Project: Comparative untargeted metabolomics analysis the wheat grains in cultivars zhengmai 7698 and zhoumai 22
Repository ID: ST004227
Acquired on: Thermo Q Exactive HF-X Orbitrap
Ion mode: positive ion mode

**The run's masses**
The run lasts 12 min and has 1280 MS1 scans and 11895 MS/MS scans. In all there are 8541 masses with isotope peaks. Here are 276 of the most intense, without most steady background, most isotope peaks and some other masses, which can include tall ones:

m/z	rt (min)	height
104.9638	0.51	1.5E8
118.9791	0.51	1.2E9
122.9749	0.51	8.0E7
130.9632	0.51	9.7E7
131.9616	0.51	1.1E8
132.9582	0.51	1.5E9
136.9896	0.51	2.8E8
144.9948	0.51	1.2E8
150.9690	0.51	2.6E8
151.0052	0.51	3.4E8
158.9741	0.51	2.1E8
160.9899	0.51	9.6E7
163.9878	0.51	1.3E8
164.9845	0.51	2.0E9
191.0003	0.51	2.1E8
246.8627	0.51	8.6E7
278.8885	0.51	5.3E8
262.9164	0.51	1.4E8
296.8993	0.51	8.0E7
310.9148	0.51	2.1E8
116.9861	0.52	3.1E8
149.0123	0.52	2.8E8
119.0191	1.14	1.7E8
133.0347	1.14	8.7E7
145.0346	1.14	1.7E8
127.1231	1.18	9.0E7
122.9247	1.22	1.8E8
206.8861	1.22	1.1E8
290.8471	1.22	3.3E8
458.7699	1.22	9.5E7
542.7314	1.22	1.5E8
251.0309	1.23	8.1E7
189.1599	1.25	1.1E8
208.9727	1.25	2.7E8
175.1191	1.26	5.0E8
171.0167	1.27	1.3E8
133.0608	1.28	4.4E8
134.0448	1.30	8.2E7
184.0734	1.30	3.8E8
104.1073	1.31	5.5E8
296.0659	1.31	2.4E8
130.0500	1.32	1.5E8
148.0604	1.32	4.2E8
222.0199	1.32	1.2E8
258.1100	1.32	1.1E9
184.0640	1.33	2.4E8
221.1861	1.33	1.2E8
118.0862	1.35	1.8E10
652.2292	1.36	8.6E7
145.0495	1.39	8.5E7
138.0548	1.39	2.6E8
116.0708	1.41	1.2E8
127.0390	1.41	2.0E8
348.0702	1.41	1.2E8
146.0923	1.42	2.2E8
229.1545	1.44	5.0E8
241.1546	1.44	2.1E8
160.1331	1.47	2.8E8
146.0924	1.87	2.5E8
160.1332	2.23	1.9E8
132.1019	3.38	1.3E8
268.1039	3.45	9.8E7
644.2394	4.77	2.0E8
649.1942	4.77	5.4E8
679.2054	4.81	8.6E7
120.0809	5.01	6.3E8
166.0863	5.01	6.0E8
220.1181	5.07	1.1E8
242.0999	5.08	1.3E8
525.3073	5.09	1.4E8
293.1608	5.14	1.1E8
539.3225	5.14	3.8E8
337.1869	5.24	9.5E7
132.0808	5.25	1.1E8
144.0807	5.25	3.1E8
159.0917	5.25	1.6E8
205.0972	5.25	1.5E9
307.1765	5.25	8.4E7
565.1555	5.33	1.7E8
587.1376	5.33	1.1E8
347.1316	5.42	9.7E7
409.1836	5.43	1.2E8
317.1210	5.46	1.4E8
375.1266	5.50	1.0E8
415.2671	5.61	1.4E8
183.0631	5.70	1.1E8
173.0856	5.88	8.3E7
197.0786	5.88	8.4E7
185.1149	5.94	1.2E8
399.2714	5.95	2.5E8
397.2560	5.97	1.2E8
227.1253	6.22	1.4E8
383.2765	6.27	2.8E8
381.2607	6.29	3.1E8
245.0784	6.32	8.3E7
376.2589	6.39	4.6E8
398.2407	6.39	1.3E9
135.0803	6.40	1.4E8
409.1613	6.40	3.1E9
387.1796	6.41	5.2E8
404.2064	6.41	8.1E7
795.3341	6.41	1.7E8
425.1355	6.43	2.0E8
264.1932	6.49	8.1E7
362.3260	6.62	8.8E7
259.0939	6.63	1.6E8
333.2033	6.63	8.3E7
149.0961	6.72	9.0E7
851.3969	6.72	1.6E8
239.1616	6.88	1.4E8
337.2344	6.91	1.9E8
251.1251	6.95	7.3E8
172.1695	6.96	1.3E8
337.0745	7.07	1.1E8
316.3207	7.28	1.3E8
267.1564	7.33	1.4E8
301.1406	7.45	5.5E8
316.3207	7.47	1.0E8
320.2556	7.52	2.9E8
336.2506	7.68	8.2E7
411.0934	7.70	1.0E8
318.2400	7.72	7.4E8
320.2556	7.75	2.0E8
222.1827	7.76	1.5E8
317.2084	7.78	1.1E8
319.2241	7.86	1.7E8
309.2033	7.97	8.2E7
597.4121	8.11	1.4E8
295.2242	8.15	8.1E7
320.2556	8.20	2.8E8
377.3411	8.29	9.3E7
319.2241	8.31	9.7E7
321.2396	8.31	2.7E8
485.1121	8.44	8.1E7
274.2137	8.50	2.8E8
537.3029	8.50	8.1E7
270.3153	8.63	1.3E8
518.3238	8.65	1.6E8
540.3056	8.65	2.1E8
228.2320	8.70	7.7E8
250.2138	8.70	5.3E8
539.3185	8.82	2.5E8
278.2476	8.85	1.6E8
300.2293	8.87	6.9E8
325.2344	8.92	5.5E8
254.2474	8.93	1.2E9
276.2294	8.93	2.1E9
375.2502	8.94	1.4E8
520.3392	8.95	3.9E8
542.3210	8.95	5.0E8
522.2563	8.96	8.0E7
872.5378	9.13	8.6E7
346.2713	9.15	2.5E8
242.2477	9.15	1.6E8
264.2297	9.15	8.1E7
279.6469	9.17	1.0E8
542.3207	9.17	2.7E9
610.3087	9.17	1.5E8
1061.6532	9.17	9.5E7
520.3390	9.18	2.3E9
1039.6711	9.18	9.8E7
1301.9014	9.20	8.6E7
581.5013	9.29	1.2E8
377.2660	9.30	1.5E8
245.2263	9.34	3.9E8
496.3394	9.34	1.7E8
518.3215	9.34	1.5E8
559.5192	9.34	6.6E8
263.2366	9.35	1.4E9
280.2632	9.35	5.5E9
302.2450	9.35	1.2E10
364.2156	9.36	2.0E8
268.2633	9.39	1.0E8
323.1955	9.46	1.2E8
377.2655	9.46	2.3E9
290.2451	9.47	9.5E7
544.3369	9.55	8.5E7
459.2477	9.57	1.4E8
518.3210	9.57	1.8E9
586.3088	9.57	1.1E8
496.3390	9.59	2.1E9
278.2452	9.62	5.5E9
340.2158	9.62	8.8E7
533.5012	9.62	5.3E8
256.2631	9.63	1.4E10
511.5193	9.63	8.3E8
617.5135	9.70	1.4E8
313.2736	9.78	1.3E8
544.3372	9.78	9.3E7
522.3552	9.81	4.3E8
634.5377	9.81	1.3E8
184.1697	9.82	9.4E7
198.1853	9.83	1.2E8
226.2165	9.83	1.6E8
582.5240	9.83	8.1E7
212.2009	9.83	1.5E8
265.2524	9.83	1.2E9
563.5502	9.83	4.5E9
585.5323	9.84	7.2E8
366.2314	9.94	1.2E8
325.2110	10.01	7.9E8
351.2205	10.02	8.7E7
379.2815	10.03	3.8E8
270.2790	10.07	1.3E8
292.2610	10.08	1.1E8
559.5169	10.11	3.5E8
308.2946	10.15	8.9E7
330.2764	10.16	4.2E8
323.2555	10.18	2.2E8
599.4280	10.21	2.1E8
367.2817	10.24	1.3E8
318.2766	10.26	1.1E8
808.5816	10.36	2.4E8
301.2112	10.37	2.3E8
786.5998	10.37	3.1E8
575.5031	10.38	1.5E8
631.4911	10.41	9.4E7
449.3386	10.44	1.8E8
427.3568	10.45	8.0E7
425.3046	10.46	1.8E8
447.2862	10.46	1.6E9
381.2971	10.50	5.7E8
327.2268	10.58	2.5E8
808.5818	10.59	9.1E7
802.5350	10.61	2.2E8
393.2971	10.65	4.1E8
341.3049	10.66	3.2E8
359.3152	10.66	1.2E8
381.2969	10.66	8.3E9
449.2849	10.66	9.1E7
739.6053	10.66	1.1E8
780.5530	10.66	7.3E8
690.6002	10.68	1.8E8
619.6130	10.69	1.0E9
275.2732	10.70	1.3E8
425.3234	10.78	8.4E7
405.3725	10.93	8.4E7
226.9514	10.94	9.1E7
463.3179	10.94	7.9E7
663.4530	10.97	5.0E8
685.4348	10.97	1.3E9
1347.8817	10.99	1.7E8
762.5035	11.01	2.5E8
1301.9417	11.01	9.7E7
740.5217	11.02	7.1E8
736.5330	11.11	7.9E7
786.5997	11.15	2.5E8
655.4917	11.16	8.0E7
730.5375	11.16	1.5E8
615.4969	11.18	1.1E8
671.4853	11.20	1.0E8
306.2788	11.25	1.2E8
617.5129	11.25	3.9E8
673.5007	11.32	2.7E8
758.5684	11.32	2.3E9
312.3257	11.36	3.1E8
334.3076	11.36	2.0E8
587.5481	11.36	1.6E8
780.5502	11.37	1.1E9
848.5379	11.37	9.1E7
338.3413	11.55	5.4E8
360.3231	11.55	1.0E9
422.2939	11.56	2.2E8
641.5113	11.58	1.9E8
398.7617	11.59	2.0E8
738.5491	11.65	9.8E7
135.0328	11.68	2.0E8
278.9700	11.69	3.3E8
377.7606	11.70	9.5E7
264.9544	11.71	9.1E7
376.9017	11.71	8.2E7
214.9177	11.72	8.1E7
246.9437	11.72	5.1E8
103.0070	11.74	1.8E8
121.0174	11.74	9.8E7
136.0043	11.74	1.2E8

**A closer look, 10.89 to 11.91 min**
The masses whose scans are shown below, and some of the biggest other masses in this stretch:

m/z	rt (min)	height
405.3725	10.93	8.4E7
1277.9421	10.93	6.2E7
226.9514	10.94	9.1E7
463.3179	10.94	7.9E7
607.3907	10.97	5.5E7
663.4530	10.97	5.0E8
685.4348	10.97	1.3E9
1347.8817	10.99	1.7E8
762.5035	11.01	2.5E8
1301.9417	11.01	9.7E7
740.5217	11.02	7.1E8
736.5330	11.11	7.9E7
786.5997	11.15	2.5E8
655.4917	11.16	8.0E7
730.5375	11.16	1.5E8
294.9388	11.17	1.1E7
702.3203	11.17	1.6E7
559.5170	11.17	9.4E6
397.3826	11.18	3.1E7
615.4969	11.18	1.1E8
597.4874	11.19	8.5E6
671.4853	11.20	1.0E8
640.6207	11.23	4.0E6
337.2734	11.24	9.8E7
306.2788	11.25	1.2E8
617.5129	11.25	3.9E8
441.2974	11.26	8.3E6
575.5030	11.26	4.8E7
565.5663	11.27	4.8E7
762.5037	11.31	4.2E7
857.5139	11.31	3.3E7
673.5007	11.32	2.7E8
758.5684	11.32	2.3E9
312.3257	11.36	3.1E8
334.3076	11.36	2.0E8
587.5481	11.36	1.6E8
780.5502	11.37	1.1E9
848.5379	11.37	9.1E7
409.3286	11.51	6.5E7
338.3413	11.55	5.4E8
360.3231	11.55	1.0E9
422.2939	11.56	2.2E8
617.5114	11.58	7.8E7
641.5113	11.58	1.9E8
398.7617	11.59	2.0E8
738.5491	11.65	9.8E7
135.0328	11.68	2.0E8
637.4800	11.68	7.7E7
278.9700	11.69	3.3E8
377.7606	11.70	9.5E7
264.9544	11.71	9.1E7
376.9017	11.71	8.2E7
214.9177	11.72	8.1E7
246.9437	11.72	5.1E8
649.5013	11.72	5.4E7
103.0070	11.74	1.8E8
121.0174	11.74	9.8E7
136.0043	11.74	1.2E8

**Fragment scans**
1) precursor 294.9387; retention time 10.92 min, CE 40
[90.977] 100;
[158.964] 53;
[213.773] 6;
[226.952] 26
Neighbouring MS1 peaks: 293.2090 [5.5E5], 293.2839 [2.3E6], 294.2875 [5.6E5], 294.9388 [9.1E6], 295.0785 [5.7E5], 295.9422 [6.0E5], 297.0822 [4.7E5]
Likely salt cluster ion.

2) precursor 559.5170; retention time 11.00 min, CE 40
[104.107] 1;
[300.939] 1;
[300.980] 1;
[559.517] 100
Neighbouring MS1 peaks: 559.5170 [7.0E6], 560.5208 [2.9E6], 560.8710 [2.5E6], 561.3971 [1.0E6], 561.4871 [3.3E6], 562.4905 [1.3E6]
Likely inorganic or metal-containing ion. A better scan would help confirm this.

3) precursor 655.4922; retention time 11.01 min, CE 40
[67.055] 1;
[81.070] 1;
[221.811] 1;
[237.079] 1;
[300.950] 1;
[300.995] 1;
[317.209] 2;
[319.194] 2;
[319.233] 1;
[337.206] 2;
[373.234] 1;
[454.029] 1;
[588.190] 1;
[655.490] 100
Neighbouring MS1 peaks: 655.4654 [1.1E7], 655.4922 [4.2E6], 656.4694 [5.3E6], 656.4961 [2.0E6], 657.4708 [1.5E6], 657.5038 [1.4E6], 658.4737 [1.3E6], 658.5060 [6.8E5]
Tentative composition C39H68NaO6+. A better scan would help confirm this. The spectrum may be mixed.

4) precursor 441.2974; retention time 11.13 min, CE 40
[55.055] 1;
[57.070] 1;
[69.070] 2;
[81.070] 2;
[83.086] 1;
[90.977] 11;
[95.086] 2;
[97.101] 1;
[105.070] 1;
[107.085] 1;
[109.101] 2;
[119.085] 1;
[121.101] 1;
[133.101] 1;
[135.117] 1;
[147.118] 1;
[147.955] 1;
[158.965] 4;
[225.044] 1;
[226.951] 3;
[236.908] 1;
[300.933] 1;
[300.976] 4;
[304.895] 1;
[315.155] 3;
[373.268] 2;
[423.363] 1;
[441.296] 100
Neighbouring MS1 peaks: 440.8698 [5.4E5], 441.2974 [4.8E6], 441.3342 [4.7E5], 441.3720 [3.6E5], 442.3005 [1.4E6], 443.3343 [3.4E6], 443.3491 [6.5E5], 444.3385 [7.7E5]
Fragments with one fitting formula: 135.117 C10H15+, 133.101 C10H13+, 121.101 C9H13+, 109.101 C8H13+, 107.085 C8H11+, 105.070 C8H9+, 97.101 C7H13+, 95.086 C7H11+, 83.086 C6H11+, 81.070 C6H9+, 69.070 C5H9+, 57.070 C4H9+, 55.055 C4H7+.

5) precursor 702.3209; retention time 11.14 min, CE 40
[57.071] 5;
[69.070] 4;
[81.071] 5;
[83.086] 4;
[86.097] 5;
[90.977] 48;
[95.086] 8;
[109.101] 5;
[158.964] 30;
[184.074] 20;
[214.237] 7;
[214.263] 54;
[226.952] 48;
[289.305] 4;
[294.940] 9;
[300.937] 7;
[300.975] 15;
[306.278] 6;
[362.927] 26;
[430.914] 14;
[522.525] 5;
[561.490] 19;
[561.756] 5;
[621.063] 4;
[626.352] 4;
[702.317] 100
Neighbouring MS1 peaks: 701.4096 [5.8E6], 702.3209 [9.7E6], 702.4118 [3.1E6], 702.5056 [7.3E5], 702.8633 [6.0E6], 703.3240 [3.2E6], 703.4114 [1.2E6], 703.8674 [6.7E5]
Fragments with one fitting formula: 109.101 C8H13+, 95.086 C7H11+, 86.097 C5H12N+, 83.086 C6H11+, 81.071 C6H9+, 69.070 C5H9+, 57.071 C4H9+. The spectrum may be mixed.

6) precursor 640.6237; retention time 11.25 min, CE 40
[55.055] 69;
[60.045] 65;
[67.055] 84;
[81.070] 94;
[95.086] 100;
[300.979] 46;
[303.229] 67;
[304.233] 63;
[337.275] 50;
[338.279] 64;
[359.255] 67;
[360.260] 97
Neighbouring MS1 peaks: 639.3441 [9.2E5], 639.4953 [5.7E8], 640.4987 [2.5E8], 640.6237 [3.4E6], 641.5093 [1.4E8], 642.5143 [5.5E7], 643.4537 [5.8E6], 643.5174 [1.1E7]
Tentative composition C40H82NO4+. The spectrum may be mixed.
Fragment ions: m/z 337.275 C21H37O3+ | m/z 95.086 C7H11+ | m/z 81.070 C6H9+ | m/z 67.055 C5H7+ | m/z 55.055 C4H7+

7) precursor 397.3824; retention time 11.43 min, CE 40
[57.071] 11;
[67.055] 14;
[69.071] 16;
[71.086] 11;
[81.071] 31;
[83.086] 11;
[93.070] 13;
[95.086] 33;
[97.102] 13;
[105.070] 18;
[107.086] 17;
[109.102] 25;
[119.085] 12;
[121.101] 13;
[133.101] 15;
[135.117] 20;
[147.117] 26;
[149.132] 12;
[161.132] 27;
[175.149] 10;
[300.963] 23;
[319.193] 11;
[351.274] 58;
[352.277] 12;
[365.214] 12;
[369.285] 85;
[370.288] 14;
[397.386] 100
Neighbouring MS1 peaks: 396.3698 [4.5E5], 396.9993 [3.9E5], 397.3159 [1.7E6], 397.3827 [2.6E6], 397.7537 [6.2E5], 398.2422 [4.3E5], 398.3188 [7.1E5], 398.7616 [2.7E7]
Fragments with one fitting formula: 161.132 C12H17+, 149.132 C11H17+, 147.117 C11H15+, 135.117 C10H15+, 133.101 C10H13+, 121.101 C9H13+, 119.085 C9H11+, 109.102 C8H13+, 107.086 C8H11+, 105.070 C8H9+, 97.102 C7H13+, 95.086 C7H11+, 93.070 C7H9+, 83.086 C6H11+, 81.071 C6H9+, 71.086 C5H11+, 69.071 C5H9+, 67.055 C5H7+, 57.071 C4H9+. The spectrum may be mixed.

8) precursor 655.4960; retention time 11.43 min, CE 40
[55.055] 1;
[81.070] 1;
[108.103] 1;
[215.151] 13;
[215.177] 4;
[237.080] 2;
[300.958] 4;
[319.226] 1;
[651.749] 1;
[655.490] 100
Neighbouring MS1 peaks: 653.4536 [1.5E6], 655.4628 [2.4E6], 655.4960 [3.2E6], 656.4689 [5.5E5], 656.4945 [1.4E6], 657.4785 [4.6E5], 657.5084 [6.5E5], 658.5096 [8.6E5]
Fragments with one fitting formula: 81.070 C6H9+, 55.055 C4H7+.

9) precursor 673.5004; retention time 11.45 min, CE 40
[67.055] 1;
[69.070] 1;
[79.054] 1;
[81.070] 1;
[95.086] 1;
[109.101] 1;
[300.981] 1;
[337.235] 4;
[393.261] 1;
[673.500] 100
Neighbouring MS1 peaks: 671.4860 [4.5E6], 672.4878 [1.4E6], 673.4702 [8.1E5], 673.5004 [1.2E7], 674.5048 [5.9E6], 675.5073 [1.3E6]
Tentative composition C39H70NaO7+.
Fragment ions: m/z 673.500 C39H70NaO7+ (precursor) | m/z 393.261 C21H38NaO5+ | m/z 337.235 C18H34NaO4+ | m/z 109.101 C8H13+ | m/z 95.086 C7H11+ | m/z 81.070 C6H9+ | m/z 79.054 C6H7+ | m/z 69.070 C5H9+ | m/z 67.055 C5H7+

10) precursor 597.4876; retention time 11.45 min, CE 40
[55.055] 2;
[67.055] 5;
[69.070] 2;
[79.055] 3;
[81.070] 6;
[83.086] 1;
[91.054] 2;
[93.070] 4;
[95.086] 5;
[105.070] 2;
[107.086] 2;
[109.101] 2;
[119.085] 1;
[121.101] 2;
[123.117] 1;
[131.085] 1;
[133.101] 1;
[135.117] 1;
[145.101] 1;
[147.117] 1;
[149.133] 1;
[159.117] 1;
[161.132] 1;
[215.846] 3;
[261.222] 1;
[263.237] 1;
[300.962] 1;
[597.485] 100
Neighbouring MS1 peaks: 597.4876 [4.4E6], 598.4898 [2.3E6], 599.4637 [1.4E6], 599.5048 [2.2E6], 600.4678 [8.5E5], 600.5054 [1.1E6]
Fragments with one fitting formula: 161.132 C12H17+, 159.117 C12H15+, 149.133 C11H17+, 147.117 C11H15+, 145.101 C11H13+, 135.117 C10H15+, 133.101 C10H13+, 131.085 C10H11+, 123.117 C9H15+, 121.101 C9H13+, 119.085 C9H11+, 109.101 C8H13+, 107.086 C8H11+, 105.070 C8H9+, 95.086 C7H11+, 93.070 C7H9+, 91.054 C7H7+, 83.086 C6H11+, 81.070 C6H9+, 79.055 C6H7+, 69.070 C5H9+, 67.055 C5H7+, 55.055 C4H7+.

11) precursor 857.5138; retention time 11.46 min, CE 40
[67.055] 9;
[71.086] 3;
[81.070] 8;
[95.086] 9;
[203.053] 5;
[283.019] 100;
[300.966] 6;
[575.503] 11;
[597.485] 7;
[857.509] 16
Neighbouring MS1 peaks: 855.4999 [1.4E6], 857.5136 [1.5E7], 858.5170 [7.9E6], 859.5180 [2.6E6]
C43H79NaO13P+; most likely C43H79O13P as [M+Na]+. No structure assigned.
Fragment ions: m/z 857.509 C43H79NaO13P+ (precursor) | m/z 283.019 C6H13NaO9P+ | m/z 203.053 C6H12NaO6+ | m/z 95.086 C7H11+ | m/z 81.070 C6H9+ | m/z 67.055 C5H7+

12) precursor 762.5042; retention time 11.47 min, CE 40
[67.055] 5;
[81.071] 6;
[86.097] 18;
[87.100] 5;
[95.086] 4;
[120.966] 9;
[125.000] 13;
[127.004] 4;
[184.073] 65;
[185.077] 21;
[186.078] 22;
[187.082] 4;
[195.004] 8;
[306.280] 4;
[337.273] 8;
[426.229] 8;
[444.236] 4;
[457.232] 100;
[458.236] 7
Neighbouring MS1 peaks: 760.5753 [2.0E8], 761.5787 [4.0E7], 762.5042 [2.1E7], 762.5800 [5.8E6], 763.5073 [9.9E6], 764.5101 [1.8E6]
Tentative composition C41H74NNaO8P+.
Fragment ions: m/z 457.232 C21H39NaO7P+ | m/z 195.004 C3H9NaO6P+ | m/z 86.097 C5H12N+ | m/z 81.071 C6H9+ | m/z 67.055 C5H7+

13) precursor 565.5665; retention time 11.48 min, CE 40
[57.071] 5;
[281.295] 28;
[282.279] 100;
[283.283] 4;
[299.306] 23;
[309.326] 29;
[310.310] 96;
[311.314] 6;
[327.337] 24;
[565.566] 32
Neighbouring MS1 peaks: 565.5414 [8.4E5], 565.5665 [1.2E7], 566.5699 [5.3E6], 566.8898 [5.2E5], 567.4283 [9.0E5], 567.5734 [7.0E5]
C36H73N2O2+; most likely C36H72N2O2 as [M+H]+. No structure assigned.
Fragment ions: m/z 565.566 C36H73N2O2+ (precursor) | m/z 327.337 C20H43N2O+ | m/z 310.310 C20H40NO+ | m/z 309.326 C20H41N2+ | m/z 299.306 C18H39N2O+ | m/z 282.279 C18H36NO+ | m/z 281.295 C18H37N2+ | m/z 57.071 C4H9+
Possible structures for C36H72N2O2 [M+H]+ (probability): 0.55 N-[2-(hexadecanoylamino)ethyl]octadecanamide, CCCCCCCCCCCCCCCCCC(=O)NCCNC(=O)CCCCCCCCCCCCCCC | 0.45 not listed

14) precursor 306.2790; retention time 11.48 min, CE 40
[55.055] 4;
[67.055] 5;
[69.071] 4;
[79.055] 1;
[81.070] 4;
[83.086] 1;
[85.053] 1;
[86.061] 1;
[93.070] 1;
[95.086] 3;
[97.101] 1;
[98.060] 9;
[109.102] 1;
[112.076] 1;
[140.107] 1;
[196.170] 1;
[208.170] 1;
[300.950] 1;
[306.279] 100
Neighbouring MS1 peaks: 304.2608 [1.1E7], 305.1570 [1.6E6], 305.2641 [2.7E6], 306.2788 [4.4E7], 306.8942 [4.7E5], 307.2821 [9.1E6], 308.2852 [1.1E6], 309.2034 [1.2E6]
C20H36NO+; most likely C20H35NO as [M+H]+. No structure assigned.
Fragment ions: m/z 306.279 C20H36NO+ (precursor) | m/z 208.170 C13H22NO+ loss of C7H14 | m/z 196.170 C12H22NO+ loss of C8H14 | m/z 140.107 C8H14NO+ loss of C12H22 | m/z 112.076 C6H10NO+ loss of C14H26 | m/z 109.102 C8H13+ loss of C12H23NO | m/z 98.060 C5H8NO+ | m/z 97.101 C7H13+ | m/z 95.086 C7H11+ | m/z 93.070 C7H9+ | m/z 86.061 C4H8NO+ | m/z 83.086 C6H11+ | m/z 81.070 C6H9+ | m/z 79.055 C6H7+ | m/z 69.071 C5H9+ | m/z 67.055 C5H7+ | m/z 55.055 C4H7+

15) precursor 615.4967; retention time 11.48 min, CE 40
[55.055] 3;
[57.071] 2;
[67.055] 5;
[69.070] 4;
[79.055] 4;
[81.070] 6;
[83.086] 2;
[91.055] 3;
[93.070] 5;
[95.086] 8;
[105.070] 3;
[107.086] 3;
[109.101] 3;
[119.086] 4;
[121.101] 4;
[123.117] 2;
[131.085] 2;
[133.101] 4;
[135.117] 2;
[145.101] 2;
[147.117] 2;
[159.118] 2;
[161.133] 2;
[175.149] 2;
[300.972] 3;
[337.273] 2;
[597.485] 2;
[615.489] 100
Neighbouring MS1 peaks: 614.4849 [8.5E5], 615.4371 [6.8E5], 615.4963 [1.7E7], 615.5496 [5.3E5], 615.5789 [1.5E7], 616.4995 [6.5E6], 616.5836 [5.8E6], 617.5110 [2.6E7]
C39H67O5+; most likely C39H66O5 as [M+H]+. No structure assigned.
Fragment ions: m/z 337.273 C21H37O3+ | m/z 175.149 C13H19+ | m/z 161.133 C12H17+ | m/z 159.118 C12H15+ | m/z 147.117 C11H15+ | m/z 145.101 C11H13+ | m/z 135.117 C10H15+ | m/z 133.101 C10H13+ | m/z 131.085 C10H11+ | m/z 123.117 C9H15+ | m/z 121.101 C9H13+ | m/z 119.086 C9H11+ | m/z 109.101 C8H13+ | m/z 107.086 C8H11+ | m/z 105.070 C8H9+ | m/z 95.086 C7H11+ | m/z 93.070 C7H9+ | m/z 91.055 C7H7+ | m/z 83.086 C6H11+ | m/z 81.070 C6H9+ | m/z 79.055 C6H7+ | m/z 69.070 C5H9+ | m/z 67.055 C5H7+ | m/z 57.071 C4H9+ | m/z 55.055 C4H7+

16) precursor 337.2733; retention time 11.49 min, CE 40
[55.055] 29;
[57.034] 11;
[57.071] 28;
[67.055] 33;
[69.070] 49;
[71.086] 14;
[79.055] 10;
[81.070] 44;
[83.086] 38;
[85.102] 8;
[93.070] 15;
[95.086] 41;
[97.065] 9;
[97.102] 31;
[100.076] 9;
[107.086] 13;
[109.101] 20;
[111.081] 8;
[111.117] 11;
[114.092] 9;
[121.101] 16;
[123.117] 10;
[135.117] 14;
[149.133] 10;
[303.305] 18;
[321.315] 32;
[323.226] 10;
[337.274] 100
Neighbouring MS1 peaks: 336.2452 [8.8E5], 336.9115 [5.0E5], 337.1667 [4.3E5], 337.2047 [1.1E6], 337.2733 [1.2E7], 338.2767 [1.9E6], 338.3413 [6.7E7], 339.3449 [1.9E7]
Composition C21H37O3+; not identified further. Possibly formed in the source.
Fragment ions: m/z 337.274 C21H37O3+ (precursor) | m/z 149.133 C11H17+ loss of C10H20O3 | m/z 135.117 C10H15+ | m/z 123.117 C9H15+ | m/z 121.101 C9H13+ | m/z 111.117 C8H15+ | m/z 111.081 C7H11O+ | m/z 109.101 C8H13+ | m/z 107.086 C8H11+ | m/z 97.102 C7H13+ | m/z 97.065 C6H9O+ | m/z 95.086 C7H11+ | m/z 93.070 C7H9+ | m/z 85.102 C6H13+ | m/z 83.086 C6H11+ | m/z 81.070 C6H9+ | m/z 79.055 C6H7+ | m/z 71.086 C5H11+ | m/z 69.070 C5H9+ | m/z 67.055 C5H7+ | m/z 57.071 C4H9+ | m/z 57.034 C3H5O+ | m/z 55.055 C4H7+

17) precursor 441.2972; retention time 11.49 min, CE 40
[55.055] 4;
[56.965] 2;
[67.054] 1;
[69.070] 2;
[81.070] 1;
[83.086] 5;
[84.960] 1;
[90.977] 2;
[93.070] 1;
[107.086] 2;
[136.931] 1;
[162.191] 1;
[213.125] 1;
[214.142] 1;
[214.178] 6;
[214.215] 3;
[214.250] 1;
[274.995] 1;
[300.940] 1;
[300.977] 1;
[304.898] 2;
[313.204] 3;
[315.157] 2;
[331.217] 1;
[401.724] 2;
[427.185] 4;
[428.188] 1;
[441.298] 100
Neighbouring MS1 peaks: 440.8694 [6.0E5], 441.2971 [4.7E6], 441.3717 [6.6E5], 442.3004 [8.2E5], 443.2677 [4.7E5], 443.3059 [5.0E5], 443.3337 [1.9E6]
Fragments with one fitting formula: 107.086 C8H11+, 93.070 C7H9+, 83.086 C6H11+, 81.070 C6H9+, 69.070 C5H9+, 67.054 C5H7+, 55.055 C4H7+.

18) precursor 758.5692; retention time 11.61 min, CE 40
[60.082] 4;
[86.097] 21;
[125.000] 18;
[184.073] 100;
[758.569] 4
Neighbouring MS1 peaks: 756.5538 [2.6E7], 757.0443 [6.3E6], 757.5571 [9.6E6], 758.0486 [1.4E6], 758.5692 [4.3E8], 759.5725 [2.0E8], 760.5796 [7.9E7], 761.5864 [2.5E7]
Lipid: PC 34:2 (C42H80NO8P, [M+H]+).
Fragment ions: m/z 758.569 C42H81NO8P+ (precursor) | m/z 184.073 C5H15NO4P+ | m/z 125.000 C2H6O4P+ | m/z 86.097 C5H12N+

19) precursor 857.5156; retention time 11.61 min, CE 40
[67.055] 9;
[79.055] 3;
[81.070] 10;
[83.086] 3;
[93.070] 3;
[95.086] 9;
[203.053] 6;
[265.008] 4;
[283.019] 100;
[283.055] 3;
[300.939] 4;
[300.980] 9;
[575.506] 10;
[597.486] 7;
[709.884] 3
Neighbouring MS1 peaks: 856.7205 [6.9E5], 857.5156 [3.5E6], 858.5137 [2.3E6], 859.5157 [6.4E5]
C43H79NaO13P+; most likely C43H79O13P as [M+Na]+. No structure assigned.
Fragment ions: m/z 575.506 C37H67O4+ | m/z 283.019 C6H13NaO9P+ | m/z 203.053 C6H12NaO6+ | m/z 95.086 C7H11+ | m/z 81.070 C6H9+ | m/z 67.055 C5H7+

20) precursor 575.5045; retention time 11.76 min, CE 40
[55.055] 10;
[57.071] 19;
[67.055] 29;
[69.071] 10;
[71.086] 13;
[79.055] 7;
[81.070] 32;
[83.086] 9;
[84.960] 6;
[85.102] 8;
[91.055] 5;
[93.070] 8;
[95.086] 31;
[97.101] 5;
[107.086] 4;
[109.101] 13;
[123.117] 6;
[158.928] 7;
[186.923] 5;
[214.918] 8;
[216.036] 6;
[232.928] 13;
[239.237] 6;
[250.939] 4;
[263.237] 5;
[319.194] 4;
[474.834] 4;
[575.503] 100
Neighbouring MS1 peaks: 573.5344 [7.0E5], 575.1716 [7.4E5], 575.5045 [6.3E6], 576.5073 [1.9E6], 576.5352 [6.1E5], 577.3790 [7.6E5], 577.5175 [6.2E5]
This mass peaks at the same time as that of scan 11, which has this ion among its fragments, so it may be a piece broken off in the ion source. Going by this scan only: C37H67O4+; most likely C37H68O5 as [M+H-H2O]+. No structure assigned. Likely class: Glycerolipids.
Fragment ions: m/z 575.503 C37H67O4+ (precursor) | m/z 263.237 C18H31O+ | m/z 239.237 C16H31O+ | m/z 123.117 C9H15+ | m/z 109.101 C8H13+ | m/z 107.086 C8H11+ | m/z 97.101 C7H13+ | m/z 95.086 C7H11+ | m/z 93.070 C7H9+ | m/z 91.055 C7H7+ | m/z 85.102 C6H13+ | m/z 83.086 C6H11+ | m/z 81.070 C6H9+ | m/z 79.055 C6H7+ | m/z 71.086 C5H11+ | m/z 69.071 C5H9+ | m/z 67.055 C5H7+ | m/z 57.071 C4H9+ | m/z 55.055 C4H7+

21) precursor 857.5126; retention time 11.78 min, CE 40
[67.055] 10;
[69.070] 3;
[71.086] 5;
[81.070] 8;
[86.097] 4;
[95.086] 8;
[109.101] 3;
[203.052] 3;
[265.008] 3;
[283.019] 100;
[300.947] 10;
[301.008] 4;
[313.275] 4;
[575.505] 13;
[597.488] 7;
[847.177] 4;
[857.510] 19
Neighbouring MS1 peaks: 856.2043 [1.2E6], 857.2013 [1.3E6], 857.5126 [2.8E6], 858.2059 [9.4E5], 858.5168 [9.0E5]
C43H79NaO13P+; most likely C43H79O13P as [M+Na]+. No structure assigned.
Fragment ions: m/z 857.510 C43H79NaO13P+ (precursor) | m/z 313.275 C19H37O3+ | m/z 301.008 C9H11NaO8P+ | m/z 283.019 C6H13NaO9P+ | m/z 95.086 C7H11+ | m/z 81.070 C6H9+ | m/z 71.086 C5H11+ | m/z 67.055 C5H7+

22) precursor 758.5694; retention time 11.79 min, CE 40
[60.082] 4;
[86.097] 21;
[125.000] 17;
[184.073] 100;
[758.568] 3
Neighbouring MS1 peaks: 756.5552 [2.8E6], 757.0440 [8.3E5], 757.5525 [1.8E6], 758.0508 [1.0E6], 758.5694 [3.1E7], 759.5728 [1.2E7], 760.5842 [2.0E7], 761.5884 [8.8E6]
Level 3: PC 34:2 | C42H80NO8P | [M+H]+.
Fragment ions: m/z 758.568 C42H81NO8P+ (precursor) | m/z 184.073 C5H15NO4P+ | m/z 125.000 C2H6O4P+ | m/z 86.097 C5H12N+

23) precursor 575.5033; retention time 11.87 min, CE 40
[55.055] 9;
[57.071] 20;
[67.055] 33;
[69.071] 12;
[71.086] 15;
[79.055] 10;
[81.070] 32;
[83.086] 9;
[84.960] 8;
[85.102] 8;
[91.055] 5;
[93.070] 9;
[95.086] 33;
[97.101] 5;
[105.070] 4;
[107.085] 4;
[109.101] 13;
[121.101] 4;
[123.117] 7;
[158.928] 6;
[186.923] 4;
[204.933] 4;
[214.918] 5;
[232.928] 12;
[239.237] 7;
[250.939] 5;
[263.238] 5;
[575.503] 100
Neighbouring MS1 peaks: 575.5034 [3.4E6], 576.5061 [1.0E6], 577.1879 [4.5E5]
This mass peaks at the same time as that of scan 11, which has this ion among its fragments, so it may be a piece broken off in the ion source. From this scan alone: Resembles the [M+H-H2O]+ spectrum of DG 34:1 (m/z 577.5190); the precursor differs by -H2. That gives C37H67O4+. The link is tentative.
Fragment ions: m/z 575.503 C37H67O4+ (precursor) | m/z 263.238 C18H31O+ | m/z 239.237 C16H31O+ | m/z 123.117 C9H15+ | m/z 121.101 C9H13+ | m/z 109.101 C8H13+ | m/z 107.085 C8H11+ | m/z 105.070 C8H9+ | m/z 97.101 C7H13+ | m/z 95.086 C7H11+ | m/z 93.070 C7H9+ | m/z 91.055 C7H7+ | m/z 85.102 C6H13+ | m/z 83.086 C6H11+ | m/z 81.070 C6H9+ | m/z 79.055 C6H7+ | m/z 71.086 C5H11+ | m/z 69.071 C5H9+ | m/z 67.055 C5H7+ | m/z 57.071 C4H9+ | m/z 55.055 C4H7+

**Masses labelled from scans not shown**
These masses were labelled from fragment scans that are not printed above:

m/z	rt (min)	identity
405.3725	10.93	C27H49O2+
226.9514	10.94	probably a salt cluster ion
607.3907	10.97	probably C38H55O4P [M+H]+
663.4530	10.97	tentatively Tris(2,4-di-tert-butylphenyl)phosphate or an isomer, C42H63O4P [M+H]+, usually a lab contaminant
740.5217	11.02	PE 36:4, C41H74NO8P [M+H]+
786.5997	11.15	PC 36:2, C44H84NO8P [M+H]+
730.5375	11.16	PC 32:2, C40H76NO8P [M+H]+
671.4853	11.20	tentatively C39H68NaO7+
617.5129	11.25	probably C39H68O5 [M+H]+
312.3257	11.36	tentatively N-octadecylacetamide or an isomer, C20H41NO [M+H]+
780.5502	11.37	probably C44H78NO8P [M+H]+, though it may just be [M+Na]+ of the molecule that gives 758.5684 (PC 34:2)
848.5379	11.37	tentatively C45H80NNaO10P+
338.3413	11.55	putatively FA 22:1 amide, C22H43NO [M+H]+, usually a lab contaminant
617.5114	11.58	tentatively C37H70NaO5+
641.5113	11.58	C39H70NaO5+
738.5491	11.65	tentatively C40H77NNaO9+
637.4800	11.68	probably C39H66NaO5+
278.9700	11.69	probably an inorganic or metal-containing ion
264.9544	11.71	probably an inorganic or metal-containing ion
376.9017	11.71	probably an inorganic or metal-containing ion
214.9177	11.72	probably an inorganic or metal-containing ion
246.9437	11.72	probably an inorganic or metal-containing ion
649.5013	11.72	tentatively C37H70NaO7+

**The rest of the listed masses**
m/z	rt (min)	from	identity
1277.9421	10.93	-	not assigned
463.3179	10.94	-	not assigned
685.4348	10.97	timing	probably [M+Na]+ of the molecule that gives 663.4530 (tentatively Tris(2,4-di-tert-butylphenyl)phosphate or an isomer), usually a lab contaminant
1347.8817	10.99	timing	probably [2M+Na]+ of the molecule that gives 663.4530 (tentatively Tris(2,4-di-tert-butylphenyl)phosphate or an isomer), usually a lab contaminant
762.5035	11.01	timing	probably [M+Na]+ of the molecule that gives 740.5217 (PE 36:4)
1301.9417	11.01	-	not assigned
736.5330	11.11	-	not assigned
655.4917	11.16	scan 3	tentatively C39H68NaO6+ (the spectrum may be mixed)
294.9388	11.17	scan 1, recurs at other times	probably a salt cluster ion (perhaps background, or a peak's tail)
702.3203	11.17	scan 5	not assigned
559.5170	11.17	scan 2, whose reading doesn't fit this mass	not assigned
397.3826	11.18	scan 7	not assigned
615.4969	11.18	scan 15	probably C39H66O5 [M+H]+
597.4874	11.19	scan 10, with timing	probably [M+H-H2O]+ of the molecule that gives 615.4969 (C39H66O5)
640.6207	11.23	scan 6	tentatively C40H82NO4+ (the spectrum may be mixed)
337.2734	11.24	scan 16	C21H37O3+
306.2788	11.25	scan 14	probably C20H35NO [M+H]+
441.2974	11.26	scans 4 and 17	not assigned
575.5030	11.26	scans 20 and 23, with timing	C37H67O4+, probably an in-source fragment of the molecule that gives 857.5139 (C43H79O13P)
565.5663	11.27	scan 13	probably C36H72N2O2 [M+H]+
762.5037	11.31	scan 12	tentatively C41H74NNaO8P+
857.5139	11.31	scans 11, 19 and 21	probably C43H79O13P [M+Na]+
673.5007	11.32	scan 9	tentatively C39H70NaO7+
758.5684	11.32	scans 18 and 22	PC 34:2, C42H80NO8P [M+H]+
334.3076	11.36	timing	probably [M+Na]+ of the molecule that gives 312.3257 (tentatively N-octadecylacetamide or an isomer)
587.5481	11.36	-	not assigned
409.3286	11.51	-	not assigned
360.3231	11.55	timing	probably [M+Na]+ of the molecule that gives 338.3413 (putatively FA 22:1 amide), usually a lab contaminant
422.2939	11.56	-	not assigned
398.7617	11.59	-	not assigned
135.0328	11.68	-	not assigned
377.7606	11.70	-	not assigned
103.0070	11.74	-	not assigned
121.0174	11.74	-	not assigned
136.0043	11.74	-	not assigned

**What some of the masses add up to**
- At 10.97 min, 3 masses probably come from one molecule, tentatively Tris(2,4-di-tert-butylphenyl)phosphate or an isomer (C42H63O4P), usually a lab contaminant: 663.4530 [M+H]+, 685.4348 [M+Na]+ and 1347.8817 [2M+Na]+.
- At 11.02 min, 2 masses probably come from one molecule, PE 36:4 (C41H74NO8P): 740.5217 [M+H]+ and 762.5035 [M+Na]+.
- At 11.18 min, 2 masses probably come from one molecule, C39H66O5: 615.4969 [M+H]+ and 597.4874 [M+H-H2O]+.
- At 11.31 min, 2 masses probably come from one molecule, C43H79O13P: 857.5139 [M+Na]+ and 575.5030 fragment.
- At 11.36 min, 2 masses probably come from one molecule, tentatively N-octadecylacetamide or an isomer (C20H41NO): 312.3257 [M+H]+ and 334.3076 [M+Na]+.
- At 11.55 min, 2 masses probably come from one molecule, putatively FA 22:1 amide (C22H43NO), usually a lab contaminant: 338.3413 [M+H]+ and 360.3231 [M+Na]+.